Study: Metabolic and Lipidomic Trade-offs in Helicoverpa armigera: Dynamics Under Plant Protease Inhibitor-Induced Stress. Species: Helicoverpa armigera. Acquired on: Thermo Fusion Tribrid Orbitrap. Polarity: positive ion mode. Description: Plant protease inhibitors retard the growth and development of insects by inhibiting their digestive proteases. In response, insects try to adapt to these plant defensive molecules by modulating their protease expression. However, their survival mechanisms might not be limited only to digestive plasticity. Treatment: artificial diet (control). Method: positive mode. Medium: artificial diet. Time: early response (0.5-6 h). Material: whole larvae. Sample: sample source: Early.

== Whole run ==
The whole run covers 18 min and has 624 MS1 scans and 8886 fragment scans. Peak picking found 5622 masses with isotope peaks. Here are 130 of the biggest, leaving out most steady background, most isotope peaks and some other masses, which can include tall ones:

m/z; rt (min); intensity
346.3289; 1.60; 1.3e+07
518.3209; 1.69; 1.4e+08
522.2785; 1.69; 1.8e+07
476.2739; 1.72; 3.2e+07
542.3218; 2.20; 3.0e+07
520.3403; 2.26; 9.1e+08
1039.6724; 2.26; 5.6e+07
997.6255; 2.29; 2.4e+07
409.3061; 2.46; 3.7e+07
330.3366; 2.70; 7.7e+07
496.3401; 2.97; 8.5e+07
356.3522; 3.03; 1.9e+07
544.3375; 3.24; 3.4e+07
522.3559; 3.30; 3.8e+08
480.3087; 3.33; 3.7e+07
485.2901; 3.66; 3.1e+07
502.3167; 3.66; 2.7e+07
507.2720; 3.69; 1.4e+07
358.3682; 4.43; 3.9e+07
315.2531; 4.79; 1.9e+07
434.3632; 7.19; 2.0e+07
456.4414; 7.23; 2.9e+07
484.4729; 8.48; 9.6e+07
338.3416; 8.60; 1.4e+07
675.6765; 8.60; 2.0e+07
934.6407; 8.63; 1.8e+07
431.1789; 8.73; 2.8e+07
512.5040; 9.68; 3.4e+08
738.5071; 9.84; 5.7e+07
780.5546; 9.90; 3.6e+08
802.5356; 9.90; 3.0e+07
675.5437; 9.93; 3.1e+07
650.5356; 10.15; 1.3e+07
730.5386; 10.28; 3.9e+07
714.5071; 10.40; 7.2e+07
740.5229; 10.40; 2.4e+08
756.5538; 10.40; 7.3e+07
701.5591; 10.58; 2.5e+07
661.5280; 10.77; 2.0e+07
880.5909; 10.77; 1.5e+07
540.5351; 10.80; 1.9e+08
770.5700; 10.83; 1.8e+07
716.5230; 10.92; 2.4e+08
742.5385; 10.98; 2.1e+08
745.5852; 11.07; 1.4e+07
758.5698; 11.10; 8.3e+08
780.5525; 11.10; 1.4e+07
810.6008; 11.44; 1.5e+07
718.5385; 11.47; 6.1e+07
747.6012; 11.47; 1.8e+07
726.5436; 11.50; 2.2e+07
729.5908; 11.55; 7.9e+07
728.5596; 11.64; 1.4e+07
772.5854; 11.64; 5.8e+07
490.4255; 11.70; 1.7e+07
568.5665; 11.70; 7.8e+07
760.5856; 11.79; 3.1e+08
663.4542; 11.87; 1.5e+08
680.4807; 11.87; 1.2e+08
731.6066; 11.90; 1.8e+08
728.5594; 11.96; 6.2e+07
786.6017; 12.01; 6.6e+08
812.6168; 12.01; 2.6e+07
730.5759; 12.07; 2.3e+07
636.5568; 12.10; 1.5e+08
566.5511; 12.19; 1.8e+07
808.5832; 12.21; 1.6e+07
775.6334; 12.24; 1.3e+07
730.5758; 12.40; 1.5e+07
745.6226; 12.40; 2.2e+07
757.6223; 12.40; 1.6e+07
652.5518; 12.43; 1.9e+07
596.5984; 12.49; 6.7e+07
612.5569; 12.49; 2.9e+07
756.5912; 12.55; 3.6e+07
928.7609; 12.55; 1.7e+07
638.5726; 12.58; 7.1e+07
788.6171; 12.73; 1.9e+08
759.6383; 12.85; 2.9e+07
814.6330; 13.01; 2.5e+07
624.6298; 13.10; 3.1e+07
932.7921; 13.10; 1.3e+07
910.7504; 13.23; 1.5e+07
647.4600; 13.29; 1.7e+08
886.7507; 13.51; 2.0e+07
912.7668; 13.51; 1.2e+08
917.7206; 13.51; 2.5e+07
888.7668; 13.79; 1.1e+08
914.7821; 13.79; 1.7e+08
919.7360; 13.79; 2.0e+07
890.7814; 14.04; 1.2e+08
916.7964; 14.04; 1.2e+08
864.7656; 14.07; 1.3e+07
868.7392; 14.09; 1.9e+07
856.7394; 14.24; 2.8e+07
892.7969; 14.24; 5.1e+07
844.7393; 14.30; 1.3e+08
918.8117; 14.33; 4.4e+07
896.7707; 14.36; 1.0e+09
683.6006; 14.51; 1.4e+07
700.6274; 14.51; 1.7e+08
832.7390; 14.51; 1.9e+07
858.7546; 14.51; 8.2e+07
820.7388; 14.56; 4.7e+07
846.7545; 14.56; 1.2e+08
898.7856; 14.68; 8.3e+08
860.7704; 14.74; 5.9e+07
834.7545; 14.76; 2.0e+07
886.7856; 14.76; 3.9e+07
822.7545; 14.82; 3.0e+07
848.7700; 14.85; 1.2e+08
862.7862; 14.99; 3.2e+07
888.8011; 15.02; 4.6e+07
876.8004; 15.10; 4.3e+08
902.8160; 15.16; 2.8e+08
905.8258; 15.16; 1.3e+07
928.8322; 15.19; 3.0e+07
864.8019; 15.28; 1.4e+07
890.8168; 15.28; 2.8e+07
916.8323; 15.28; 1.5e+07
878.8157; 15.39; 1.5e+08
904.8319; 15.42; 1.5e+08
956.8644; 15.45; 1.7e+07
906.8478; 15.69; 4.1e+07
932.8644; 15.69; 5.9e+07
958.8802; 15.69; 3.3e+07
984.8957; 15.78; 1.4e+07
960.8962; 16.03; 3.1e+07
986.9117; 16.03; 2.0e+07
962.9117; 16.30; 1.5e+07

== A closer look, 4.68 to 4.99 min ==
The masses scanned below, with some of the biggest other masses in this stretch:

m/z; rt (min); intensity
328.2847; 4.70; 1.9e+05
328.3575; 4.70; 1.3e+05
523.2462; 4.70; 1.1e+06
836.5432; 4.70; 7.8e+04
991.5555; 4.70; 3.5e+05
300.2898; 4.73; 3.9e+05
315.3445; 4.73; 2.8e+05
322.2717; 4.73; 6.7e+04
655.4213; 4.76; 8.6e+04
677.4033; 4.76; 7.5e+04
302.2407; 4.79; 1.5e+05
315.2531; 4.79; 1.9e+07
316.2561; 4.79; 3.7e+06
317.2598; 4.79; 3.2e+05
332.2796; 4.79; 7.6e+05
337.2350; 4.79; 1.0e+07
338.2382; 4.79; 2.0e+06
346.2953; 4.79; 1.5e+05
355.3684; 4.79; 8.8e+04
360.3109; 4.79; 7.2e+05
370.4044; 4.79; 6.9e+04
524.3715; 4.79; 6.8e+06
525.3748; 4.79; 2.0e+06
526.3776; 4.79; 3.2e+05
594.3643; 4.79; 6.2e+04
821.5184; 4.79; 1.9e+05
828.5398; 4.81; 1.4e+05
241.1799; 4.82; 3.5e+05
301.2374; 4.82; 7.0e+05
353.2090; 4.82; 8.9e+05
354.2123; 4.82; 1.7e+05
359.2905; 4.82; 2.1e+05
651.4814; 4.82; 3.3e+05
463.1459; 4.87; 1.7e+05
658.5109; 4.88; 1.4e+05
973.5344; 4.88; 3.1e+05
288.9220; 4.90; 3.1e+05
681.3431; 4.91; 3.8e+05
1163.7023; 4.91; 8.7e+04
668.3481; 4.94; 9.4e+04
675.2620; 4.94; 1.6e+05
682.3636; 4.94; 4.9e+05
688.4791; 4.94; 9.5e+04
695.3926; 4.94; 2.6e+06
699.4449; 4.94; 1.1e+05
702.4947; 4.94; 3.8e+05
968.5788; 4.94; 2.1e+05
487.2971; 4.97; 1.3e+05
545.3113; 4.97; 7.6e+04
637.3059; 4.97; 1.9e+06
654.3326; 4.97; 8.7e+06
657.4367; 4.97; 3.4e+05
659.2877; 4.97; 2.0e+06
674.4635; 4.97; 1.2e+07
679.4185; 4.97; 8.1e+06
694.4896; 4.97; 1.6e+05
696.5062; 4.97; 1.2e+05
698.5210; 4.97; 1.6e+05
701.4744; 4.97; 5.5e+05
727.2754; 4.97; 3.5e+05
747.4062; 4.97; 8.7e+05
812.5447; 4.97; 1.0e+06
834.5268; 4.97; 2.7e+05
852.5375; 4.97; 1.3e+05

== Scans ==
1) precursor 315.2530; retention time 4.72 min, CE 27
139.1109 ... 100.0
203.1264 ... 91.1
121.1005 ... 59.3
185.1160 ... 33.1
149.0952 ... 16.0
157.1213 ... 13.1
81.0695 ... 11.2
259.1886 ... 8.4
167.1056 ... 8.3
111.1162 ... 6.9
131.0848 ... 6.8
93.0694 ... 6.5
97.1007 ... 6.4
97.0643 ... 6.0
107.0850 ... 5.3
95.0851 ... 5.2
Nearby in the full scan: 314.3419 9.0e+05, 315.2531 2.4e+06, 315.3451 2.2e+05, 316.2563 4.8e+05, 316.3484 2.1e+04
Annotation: Assigned product ions: 203.1264 C10H19O4+, 185.1160 C10H17O3+, 139.1109 C9H15O+, 121.1005 C9H13+. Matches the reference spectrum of Dibutyl sebacate. Formula C18H34O4, ion [M+H]+, structure C(CCCCC(=O)OCCCC)CCCC(=O)OCCCC. No standard was run, so an isomer is possible.

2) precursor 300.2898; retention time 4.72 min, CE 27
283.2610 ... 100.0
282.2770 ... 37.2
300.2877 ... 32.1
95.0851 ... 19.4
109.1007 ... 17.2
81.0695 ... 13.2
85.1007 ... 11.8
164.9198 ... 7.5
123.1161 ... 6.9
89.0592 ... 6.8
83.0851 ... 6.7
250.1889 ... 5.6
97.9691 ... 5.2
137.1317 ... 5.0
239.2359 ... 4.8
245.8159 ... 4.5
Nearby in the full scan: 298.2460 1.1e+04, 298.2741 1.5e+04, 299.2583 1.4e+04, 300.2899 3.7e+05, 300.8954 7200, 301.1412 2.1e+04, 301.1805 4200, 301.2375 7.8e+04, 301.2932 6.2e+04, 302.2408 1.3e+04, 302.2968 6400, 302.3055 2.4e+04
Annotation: Fragment formulas: 283.2610 C18H35O2+, 282.2770 C18H36NO+. [M+H]+ of C18H37NO2; probably Palmitoylethanolamide, CCCCCCCCCCCCCCCC(=O)NCCO or a near isomer. Confidence 0.75.

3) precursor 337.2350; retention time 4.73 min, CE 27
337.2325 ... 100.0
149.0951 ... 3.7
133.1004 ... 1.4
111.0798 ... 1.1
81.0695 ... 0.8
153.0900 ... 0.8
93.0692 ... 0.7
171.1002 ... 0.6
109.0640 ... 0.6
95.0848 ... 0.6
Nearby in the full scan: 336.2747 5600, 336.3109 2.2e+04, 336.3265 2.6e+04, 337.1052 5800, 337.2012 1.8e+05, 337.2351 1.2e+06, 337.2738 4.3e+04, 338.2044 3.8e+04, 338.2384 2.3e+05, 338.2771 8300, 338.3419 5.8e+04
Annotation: Comes out with scan 1, and together they fit one molecule, C18H34O4, as [M+H]+ there and [M+Na]+ here. [M+Na]+ of C18H34O4, probably Dibutyl sebacate, CCCCOC(=O)CCCCCCCCC(=O)OCCCC. Another ion of the same compound would help confirm this. Confidence 0.83.

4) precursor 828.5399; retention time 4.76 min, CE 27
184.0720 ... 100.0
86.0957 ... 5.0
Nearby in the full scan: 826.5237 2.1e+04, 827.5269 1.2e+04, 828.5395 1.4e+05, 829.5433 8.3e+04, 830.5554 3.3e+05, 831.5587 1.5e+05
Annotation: Fragment formulas: 184.0720 C5H15NO4P+, 86.0957 C5H12N+. Probably PC 36:5;O3, C44H78NO11P, as [M+H]+. Confidence 0.77.

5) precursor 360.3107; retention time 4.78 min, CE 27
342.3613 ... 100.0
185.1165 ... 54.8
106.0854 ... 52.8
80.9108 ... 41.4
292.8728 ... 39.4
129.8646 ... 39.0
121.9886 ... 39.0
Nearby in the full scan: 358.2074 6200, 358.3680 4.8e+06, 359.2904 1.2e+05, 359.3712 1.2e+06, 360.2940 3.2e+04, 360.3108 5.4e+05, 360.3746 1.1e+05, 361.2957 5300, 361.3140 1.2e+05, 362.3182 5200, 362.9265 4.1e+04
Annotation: The ion is C20H42NO4+. Another ion of the same compound would help confirm this.

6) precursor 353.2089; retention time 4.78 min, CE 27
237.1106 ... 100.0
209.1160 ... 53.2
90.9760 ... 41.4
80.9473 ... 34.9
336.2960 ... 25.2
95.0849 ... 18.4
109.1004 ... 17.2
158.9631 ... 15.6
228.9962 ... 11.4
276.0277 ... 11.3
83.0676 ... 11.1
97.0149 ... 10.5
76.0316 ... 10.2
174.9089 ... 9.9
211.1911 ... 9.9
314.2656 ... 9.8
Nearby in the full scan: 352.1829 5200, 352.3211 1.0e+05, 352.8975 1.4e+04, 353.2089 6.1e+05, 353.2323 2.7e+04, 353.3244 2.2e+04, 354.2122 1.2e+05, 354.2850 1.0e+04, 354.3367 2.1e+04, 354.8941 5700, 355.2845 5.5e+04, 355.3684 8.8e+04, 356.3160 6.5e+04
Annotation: Comes out with scan 1, and together they fit one molecule, C18H34O4, as [M+H]+ there and [M+K]+ here. That would make the ion C18H34KO4+.

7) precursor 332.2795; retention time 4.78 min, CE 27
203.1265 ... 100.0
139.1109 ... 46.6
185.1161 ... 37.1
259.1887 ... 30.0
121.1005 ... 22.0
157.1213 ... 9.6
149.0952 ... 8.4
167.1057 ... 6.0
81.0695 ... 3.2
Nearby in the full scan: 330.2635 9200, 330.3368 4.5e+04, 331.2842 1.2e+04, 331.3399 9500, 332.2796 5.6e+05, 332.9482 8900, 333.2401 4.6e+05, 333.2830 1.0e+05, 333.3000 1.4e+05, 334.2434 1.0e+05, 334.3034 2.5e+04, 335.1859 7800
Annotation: Appears at about the same time as scan 1, and the two masses fit one molecule, C18H34O4, as [M+H]+ there and [M+NH4]+ here. So this ion is probably C18H38NO4+.

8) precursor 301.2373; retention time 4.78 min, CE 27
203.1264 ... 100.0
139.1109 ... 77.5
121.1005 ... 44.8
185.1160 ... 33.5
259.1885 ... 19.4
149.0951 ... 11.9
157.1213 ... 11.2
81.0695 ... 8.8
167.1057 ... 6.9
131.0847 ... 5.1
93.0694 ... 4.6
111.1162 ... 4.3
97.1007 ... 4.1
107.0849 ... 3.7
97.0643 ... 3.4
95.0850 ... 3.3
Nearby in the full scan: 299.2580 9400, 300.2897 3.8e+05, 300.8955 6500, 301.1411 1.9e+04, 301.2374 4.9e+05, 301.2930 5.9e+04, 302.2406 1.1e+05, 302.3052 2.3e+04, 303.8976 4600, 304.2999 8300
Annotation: Assigned product ions: 259.1885 C14H27O4+, 203.1264 C10H19O4+, 185.1160 C10H17O3+, 149.0951 C10H13O+, 139.1109 C9H15O+, 121.1005 C9H13+. Ion C17H33O4+, likely [M+H]+ of C17H32O4; structure open. Confidence 0.82. Likely class: Fatty Acyls.
Structure candidates for C17H32O4 [M+H]+, most likely first: 10-O-butyl 1-O-propyl decanedioate, CCCCOC(=O)CCCCCCCCC(=O)OCCC (23%); 10-O-(2-methylpropyl) 1-O-propyl decanedioate, CCCOC(=O)CCCCCCCCC(=O)OCC(C)C (3%); something else (74%)

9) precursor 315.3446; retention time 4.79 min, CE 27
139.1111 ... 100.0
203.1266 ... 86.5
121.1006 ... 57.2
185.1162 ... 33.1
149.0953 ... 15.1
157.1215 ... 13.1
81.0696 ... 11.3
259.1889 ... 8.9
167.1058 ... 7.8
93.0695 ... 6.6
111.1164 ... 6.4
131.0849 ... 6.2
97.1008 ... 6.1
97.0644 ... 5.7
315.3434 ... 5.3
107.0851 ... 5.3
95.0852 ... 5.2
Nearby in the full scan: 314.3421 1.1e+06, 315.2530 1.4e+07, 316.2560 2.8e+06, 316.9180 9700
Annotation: Ion formula probably C20H44NO+. What was isolated is the M+1 isotope of that ion. The spectrum may be mixed.

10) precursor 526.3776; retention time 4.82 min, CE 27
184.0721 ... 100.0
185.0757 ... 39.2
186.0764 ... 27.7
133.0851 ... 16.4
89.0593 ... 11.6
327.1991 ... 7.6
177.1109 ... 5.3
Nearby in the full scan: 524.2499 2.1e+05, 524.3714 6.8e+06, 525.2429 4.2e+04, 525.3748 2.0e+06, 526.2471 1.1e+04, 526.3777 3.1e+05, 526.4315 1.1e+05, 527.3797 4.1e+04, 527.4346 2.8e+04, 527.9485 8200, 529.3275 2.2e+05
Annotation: Ion formula probably C26H55NO7P+. What was isolated is the M+2 isotope of that ion. Confidence 0.83.

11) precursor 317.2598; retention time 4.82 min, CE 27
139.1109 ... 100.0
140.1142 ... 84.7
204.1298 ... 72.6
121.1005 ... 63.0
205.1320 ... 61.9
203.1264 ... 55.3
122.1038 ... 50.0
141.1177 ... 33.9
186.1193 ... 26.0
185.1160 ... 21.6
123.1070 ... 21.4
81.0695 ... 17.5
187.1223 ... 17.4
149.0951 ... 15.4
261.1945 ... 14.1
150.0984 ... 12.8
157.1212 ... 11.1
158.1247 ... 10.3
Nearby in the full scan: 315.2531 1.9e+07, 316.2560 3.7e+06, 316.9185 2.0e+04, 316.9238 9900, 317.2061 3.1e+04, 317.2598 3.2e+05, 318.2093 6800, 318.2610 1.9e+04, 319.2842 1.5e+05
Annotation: Ion formula probably C18H35O4+. What was isolated is the M+2 isotope of that ion.

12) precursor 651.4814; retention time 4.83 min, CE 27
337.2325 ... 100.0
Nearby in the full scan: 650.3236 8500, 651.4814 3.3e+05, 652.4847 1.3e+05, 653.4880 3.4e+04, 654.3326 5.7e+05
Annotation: Appears at about the same time as scan 1, and the two masses fit one molecule, C18H34O4, as [M+H]+ there and [2M+Na]+ here. [2M+Na]+ of C18H34O4, probably Dibutyl sebacate, CCCCOC(=O)CCCCCCCCC(=O)OCCCC. Confidence 0.71. Likely class: Fatty Acyls. Another ion of the same compound would help confirm this.

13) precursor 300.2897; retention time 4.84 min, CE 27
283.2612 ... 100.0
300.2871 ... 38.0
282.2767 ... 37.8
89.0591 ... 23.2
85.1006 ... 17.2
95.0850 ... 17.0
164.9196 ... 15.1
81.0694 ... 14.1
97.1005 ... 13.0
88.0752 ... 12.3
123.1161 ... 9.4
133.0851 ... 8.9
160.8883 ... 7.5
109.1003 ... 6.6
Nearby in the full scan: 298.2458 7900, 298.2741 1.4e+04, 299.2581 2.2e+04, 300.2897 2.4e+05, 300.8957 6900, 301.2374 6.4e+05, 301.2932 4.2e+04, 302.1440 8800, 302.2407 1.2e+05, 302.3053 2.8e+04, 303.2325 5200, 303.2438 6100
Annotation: Fragments: 283.2612 C18H35O2+, 282.2767 C18H36NO+. [M+H]+ of C18H37NO2; probably Palmitoylethanolamide, CCCCCCCCCCCCCCCC(=O)NCCO or a near isomer. Confidence 0.73. Likely class: Organonitrogen compounds.

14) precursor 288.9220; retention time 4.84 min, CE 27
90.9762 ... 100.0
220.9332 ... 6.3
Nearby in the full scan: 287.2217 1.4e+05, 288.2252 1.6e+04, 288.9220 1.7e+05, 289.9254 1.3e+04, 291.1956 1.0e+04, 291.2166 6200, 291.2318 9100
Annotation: Likely inorganic or metal-containing ion. Confidence 0.65.

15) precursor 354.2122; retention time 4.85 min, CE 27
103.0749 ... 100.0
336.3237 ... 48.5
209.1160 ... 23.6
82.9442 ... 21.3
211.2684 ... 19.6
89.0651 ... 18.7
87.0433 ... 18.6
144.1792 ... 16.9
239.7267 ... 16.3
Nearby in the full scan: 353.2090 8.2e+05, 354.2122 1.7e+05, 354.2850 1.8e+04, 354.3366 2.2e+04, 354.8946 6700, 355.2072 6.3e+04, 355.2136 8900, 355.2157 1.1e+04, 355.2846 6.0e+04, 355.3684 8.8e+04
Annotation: Low-mass fragments fit 103.0749 C5H11O2+, 87.0433 C4H7O2+.

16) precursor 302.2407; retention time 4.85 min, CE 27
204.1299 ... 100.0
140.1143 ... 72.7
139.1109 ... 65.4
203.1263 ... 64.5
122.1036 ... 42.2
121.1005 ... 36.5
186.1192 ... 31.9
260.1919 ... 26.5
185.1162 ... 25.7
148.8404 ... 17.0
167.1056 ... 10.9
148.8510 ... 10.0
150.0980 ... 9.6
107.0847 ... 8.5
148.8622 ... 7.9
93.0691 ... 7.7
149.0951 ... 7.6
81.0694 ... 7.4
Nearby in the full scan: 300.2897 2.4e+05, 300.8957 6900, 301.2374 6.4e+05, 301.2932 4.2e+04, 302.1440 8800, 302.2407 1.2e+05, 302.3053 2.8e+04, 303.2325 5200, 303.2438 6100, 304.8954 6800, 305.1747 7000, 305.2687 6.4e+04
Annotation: Ion formula probably C17H33O4+. What was isolated is the M+1 isotope of that ion.

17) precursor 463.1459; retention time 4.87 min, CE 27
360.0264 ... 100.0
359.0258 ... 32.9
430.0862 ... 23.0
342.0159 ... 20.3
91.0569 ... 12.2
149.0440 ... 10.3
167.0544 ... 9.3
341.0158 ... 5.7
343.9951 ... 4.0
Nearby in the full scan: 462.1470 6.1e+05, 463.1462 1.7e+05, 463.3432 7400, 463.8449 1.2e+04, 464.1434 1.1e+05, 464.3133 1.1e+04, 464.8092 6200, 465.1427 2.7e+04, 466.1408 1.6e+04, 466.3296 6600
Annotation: Likely siloxane background ion. Confidence 0.95.

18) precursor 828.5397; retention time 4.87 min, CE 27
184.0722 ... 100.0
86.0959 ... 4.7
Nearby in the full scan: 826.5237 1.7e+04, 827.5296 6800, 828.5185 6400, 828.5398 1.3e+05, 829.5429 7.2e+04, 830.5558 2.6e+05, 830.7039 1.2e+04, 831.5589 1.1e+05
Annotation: Assigned product ions: 184.0722 C5H15NO4P+, 86.0959 C5H12N+. Tentatively CCCCCC=CCC1C(=CC2OC2CCCC(=O)OC(COC(=O)CCCCCCCCCCCCCCC)COP(=O)([O-])OCC[N+](C)(C)C)C(=O)CC1O or a related isomer (C44H78NO11P, [M+H]+). Confidence 0.51.
Structure candidates for C44H78NO11P [M+H]+, most likely first: CCCCCC=CCC1C(=CC2OC2CCCC(=O)OC(COC(=O)CCCCCCCCCCCCCCC)COP(=O)([O-])OCC[N+](C)(C)C)C(=O)CC1O (42%); CCCCCCC=CCCCCCCCC(=O)OCC(COP(=O)([O-])OCC[N+](C)(C)C)OC(=O)CCCC=CCC1C(O)CC(=O)C1C=CC(O)CCCCC (4%); CCCCCCC=CCCCCCCCC(=O)OC(COC(=O)CCCC=CCC1C(O)CC(=O)C1C=CC(O)CCCCC)COP(=O)([O-])OCC[N+](C)(C)C (4%); something else (50%)

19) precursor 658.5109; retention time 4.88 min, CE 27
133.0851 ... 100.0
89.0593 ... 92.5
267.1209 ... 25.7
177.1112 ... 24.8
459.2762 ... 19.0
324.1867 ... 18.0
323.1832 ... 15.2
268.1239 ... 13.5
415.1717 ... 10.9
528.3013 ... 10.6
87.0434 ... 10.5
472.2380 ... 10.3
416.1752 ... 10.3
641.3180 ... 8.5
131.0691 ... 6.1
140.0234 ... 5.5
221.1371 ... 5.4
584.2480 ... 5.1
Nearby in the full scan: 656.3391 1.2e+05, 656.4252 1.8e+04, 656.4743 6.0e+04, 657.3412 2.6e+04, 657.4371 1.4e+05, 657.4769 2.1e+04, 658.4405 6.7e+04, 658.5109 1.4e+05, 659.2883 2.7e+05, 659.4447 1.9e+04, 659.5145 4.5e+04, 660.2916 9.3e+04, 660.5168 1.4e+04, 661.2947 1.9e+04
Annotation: Assigned product ions: 267.1209 C14H19O5+, 177.1112 C8H17O4+, 133.0851 C6H13O3+, 89.0593 C4H9O2+. Ion C33H72NO11+, likely [M+NH4]+ of C33H68O11; structure open. Confidence 0.74. Likely class: Organooxygen compounds.
Structure candidates for C33H68O11 [M+NH4]+, most likely first: C13-Alcohol-10-ethoxylate, CCCCCCCCCCCCCOCCOCCOCCOCCOCCOCCOCCOCCOCCOCCO (22%); CCCCCCCCCCCC(C)OCCOCCOCCOCCOCCOCCOCCOCCOCCOCCO (20%); CC(C)CCCCCCCCCCOCCOCCOCCOCCOCCOCCOCCOCCOCCOCCO (5%); something else (53%)

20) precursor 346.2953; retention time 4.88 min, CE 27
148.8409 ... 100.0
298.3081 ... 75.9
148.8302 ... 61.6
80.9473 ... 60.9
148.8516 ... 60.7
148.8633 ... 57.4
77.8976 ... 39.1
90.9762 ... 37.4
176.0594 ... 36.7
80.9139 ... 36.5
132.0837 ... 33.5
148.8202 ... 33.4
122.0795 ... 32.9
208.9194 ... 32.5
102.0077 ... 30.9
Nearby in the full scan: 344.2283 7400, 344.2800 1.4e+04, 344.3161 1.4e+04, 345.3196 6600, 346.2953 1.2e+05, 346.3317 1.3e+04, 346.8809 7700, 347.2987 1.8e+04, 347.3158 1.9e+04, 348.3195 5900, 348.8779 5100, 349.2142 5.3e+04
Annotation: Ion formula probably C19H40NO4+. Another ion of the same compound would help confirm this. Some main peaks are unassigned, so the spectrum may be mixed.

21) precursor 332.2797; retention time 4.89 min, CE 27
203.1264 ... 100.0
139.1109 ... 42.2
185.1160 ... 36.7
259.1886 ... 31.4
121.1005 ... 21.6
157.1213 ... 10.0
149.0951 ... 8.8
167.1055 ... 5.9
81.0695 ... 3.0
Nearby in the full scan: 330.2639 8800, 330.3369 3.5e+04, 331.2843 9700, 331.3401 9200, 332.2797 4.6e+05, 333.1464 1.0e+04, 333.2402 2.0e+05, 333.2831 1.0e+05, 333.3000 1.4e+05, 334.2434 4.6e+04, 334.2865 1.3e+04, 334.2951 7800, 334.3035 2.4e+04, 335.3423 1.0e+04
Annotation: Comes out with scan 1, and together they fit one molecule, C18H34O4, as [M+H]+ there and [M+NH4]+ here. [M+NH4]+ of C18H34O4, probably Dibutyl sebacate, CCCCOC(=O)CCCCCCCCC(=O)OCCCC. Confidence 0.76. Likely class: Fatty Acyls.
Structure candidates for C18H34O4 [M+NH4]+, most likely first: Dibutyl sebacate, CCCCOC(=O)CCCCCCCCC(=O)OCCCC (76%); 1-O-butyl 10-O-(2-methylpropyl) decanedioate, CCCCOC(=O)CCCCCCCCC(=O)OCC(C)C (3%); something else (21%)

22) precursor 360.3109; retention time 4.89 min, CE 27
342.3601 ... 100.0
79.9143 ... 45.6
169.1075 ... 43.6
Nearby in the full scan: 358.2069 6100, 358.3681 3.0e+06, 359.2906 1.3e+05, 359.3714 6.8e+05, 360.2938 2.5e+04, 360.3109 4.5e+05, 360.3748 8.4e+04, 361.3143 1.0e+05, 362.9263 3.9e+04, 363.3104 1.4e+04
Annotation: The ion is C20H42NO4+. Another ion of the same compound would help confirm this.

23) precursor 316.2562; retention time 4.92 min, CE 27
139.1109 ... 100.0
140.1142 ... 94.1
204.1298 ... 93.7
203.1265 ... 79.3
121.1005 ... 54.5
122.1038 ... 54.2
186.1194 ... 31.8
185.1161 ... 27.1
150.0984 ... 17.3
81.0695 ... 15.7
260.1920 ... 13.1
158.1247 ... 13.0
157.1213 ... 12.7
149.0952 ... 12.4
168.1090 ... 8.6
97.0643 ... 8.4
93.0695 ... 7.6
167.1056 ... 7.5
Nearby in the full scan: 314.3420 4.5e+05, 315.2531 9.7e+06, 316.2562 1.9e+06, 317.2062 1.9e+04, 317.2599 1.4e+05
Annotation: The ion is C18H35O4+. What was isolated is the M+1 isotope of that ion.

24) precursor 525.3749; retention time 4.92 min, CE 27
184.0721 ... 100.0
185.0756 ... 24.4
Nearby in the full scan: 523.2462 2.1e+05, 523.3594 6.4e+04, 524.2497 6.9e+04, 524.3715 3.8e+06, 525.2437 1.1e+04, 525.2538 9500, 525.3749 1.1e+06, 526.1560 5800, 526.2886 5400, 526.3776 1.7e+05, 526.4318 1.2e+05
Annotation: The ion is C26H55NO7P+. What was isolated is the M+1 isotope of that ion. Confidence 0.98.

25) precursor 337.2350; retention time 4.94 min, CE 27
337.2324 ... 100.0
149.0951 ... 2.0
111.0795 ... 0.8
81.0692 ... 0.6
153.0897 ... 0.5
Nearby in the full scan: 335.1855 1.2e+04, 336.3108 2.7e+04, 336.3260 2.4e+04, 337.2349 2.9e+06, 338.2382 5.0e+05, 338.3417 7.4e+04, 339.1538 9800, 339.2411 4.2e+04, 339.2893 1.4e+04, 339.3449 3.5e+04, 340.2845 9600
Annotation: This mass peaks at the same time as that of scan 1, and the two masses fit one molecule, C18H34O4, as [M+H]+ there and [M+Na]+ here. [M+Na]+ of C18H34O4, probably Dibutyl sebacate, CCCCOC(=O)CCCCCCCCC(=O)OCCCC. Another ion of the same compound would help confirm this. Confidence 0.83.

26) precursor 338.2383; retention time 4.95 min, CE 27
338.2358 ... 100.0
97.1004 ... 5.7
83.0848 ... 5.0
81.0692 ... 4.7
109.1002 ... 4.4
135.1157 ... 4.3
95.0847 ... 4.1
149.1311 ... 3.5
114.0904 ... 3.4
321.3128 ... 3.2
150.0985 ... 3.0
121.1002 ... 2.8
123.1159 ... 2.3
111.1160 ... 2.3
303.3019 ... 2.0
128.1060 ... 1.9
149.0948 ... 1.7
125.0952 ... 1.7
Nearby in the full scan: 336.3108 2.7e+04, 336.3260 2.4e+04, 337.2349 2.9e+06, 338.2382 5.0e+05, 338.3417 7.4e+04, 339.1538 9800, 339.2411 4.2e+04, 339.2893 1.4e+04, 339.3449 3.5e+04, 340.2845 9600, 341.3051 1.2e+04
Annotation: Low-mass fragments fit 135.1157 C10H15+, 109.1002 C8H13+, 97.1004 C7H13+, 83.0848 C6H11+, 81.0692 C6H9+.

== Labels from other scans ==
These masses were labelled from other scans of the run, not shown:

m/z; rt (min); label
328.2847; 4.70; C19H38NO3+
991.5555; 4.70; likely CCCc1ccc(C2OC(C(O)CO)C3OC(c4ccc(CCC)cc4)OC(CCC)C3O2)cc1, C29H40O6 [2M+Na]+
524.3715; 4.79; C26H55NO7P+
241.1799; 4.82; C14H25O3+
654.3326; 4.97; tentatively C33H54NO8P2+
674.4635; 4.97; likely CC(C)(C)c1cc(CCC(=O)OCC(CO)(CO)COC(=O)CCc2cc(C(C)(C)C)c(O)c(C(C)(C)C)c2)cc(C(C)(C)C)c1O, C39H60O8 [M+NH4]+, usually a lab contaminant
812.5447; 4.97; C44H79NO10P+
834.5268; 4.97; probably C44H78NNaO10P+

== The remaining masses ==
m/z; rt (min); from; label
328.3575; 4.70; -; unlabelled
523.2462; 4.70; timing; probably [M+K]+ of the molecule that gives 991.5555 (C29H40O6)
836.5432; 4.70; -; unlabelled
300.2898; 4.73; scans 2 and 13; likely Palmitoylethanolamide or an isomer, C18H37NO2 [M+H]+
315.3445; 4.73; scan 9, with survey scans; probably an isotope peak of 314.3420
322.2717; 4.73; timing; probably [M+Na]+ of the molecule that gives 300.2898 (likely Palmitoylethanolamide or an isomer)
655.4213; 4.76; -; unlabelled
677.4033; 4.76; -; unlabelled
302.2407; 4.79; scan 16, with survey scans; probably an isotope peak of 301.2374
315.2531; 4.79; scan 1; putatively Dibutyl sebacate, C18H34O4 [M+H]+, usually a lab contaminant
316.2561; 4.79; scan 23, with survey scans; probably an isotope peak of 315.2531
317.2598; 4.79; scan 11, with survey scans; probably an isotope peak of 315.2531
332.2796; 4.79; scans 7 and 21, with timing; probably [M+NH4]+ of the molecule that gives 315.2531 (putatively Dibutyl sebacate), usually a lab contaminant
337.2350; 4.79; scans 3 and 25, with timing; probably [M+Na]+ of the molecule that gives 315.2531 (putatively Dibutyl sebacate), usually a lab contaminant
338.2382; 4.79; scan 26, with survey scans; probably an isotope peak of 337.2350
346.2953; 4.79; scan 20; tentatively C19H40NO4+ (the spectrum may be mixed)
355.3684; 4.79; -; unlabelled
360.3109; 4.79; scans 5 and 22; probably C20H42NO4+
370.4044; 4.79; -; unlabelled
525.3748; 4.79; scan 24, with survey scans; probably an isotope peak of 524.3715
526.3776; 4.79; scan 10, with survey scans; probably an isotope peak of 524.3715
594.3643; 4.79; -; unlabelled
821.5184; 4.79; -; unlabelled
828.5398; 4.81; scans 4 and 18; likely PC 36:5;O3, C44H78NO11P [M+H]+
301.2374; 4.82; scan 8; probably C17H32O4 [M+H]+
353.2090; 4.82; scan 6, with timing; probably [M+K]+ of the molecule that gives 315.2531 (putatively Dibutyl sebacate), usually a lab contaminant
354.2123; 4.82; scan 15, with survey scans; probably an isotope peak of 353.2090
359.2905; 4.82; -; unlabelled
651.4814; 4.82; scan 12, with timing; probably [2M+Na]+ of the molecule that gives 315.2531 (putatively Dibutyl sebacate), usually a lab contaminant
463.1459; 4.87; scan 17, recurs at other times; probably a siloxane background ion (perhaps background, or a peak's tail)
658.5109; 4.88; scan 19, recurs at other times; probably C33H68O11 [M+NH4]+ (perhaps background, or a peak's tail)
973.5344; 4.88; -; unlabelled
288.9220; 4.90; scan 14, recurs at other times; probably an inorganic or metal-containing ion (perhaps background, or a peak's tail)
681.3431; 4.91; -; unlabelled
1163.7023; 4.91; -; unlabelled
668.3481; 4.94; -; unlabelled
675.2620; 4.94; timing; probably [M+K]+ of the molecule that gives 654.3326 (tentatively C33H50O8P2)
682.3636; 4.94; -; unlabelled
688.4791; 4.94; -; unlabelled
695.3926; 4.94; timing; probably [M+K]+ of the molecule that gives 674.4635 (C39H60O8), usually a lab contaminant
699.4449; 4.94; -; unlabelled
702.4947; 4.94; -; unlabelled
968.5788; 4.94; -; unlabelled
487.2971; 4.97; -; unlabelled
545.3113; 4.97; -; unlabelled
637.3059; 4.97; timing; probably [M+H]+ of the molecule that gives 654.3326 (tentatively C33H50O8P2)
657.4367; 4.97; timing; probably [M+H]+ of the molecule that gives 674.4635 (C39H60O8), usually a lab contaminant
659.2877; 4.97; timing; probably [M+Na]+ of the molecule that gives 654.3326 (tentatively C33H50O8P2)
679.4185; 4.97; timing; probably [M+Na]+ of the molecule that gives 674.4635 (C39H60O8), usually a lab contaminant
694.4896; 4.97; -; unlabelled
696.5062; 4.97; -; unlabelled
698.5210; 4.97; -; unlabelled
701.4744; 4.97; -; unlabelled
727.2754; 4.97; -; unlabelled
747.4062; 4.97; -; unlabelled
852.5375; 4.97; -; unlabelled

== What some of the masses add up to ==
- At 4.70 min, 2 masses probably come from one molecule, likely CCCc1ccc(C2OC(C(O)CO)C3OC(c4ccc(CCC)cc4)OC(CCC)C3O2)cc1 (C29H40O6): 991.5555 [2M+Na]+ and 523.2462 [M+K]+.
- At 4.73 min, 2 masses probably come from one molecule, likely Palmitoylethanolamide or an isomer (C18H37NO2): 300.2898 [M+H]+ and 322.2717 [M+Na]+.
- At 4.79 min, 5 masses probably come from one molecule, putatively Dibutyl sebacate (C18H34O4), usually a lab contaminant: 315.2531 [M+H]+, 337.2350 [M+Na]+, 332.2796 [M+NH4]+, 353.2090 [M+K]+ and 651.4814 [2M+Na]+.
- At 4.97 min, 4 masses probably come from one molecule, likely CC(C)(C)c1cc(CCC(=O)OCC(CO)(CO)COC(=O)CCc2cc(C(C)(C)C)c(O)c(C(C)(C)C)c2)cc(C(C)(C)C)c1O (C39H60O8), usually a lab contaminant: 674.4635 [M+NH4]+, 657.4367 [M+H]+, 679.4185 [M+Na]+ and 695.3926 [M+K]+.
- At 4.97 min, 4 masses probably come from one molecule, C33H50O8P2: 654.3326 [M+NH4]+, 637.3059 [M+H]+, 659.2877 [M+Na]+ and 675.2620 [M+K]+.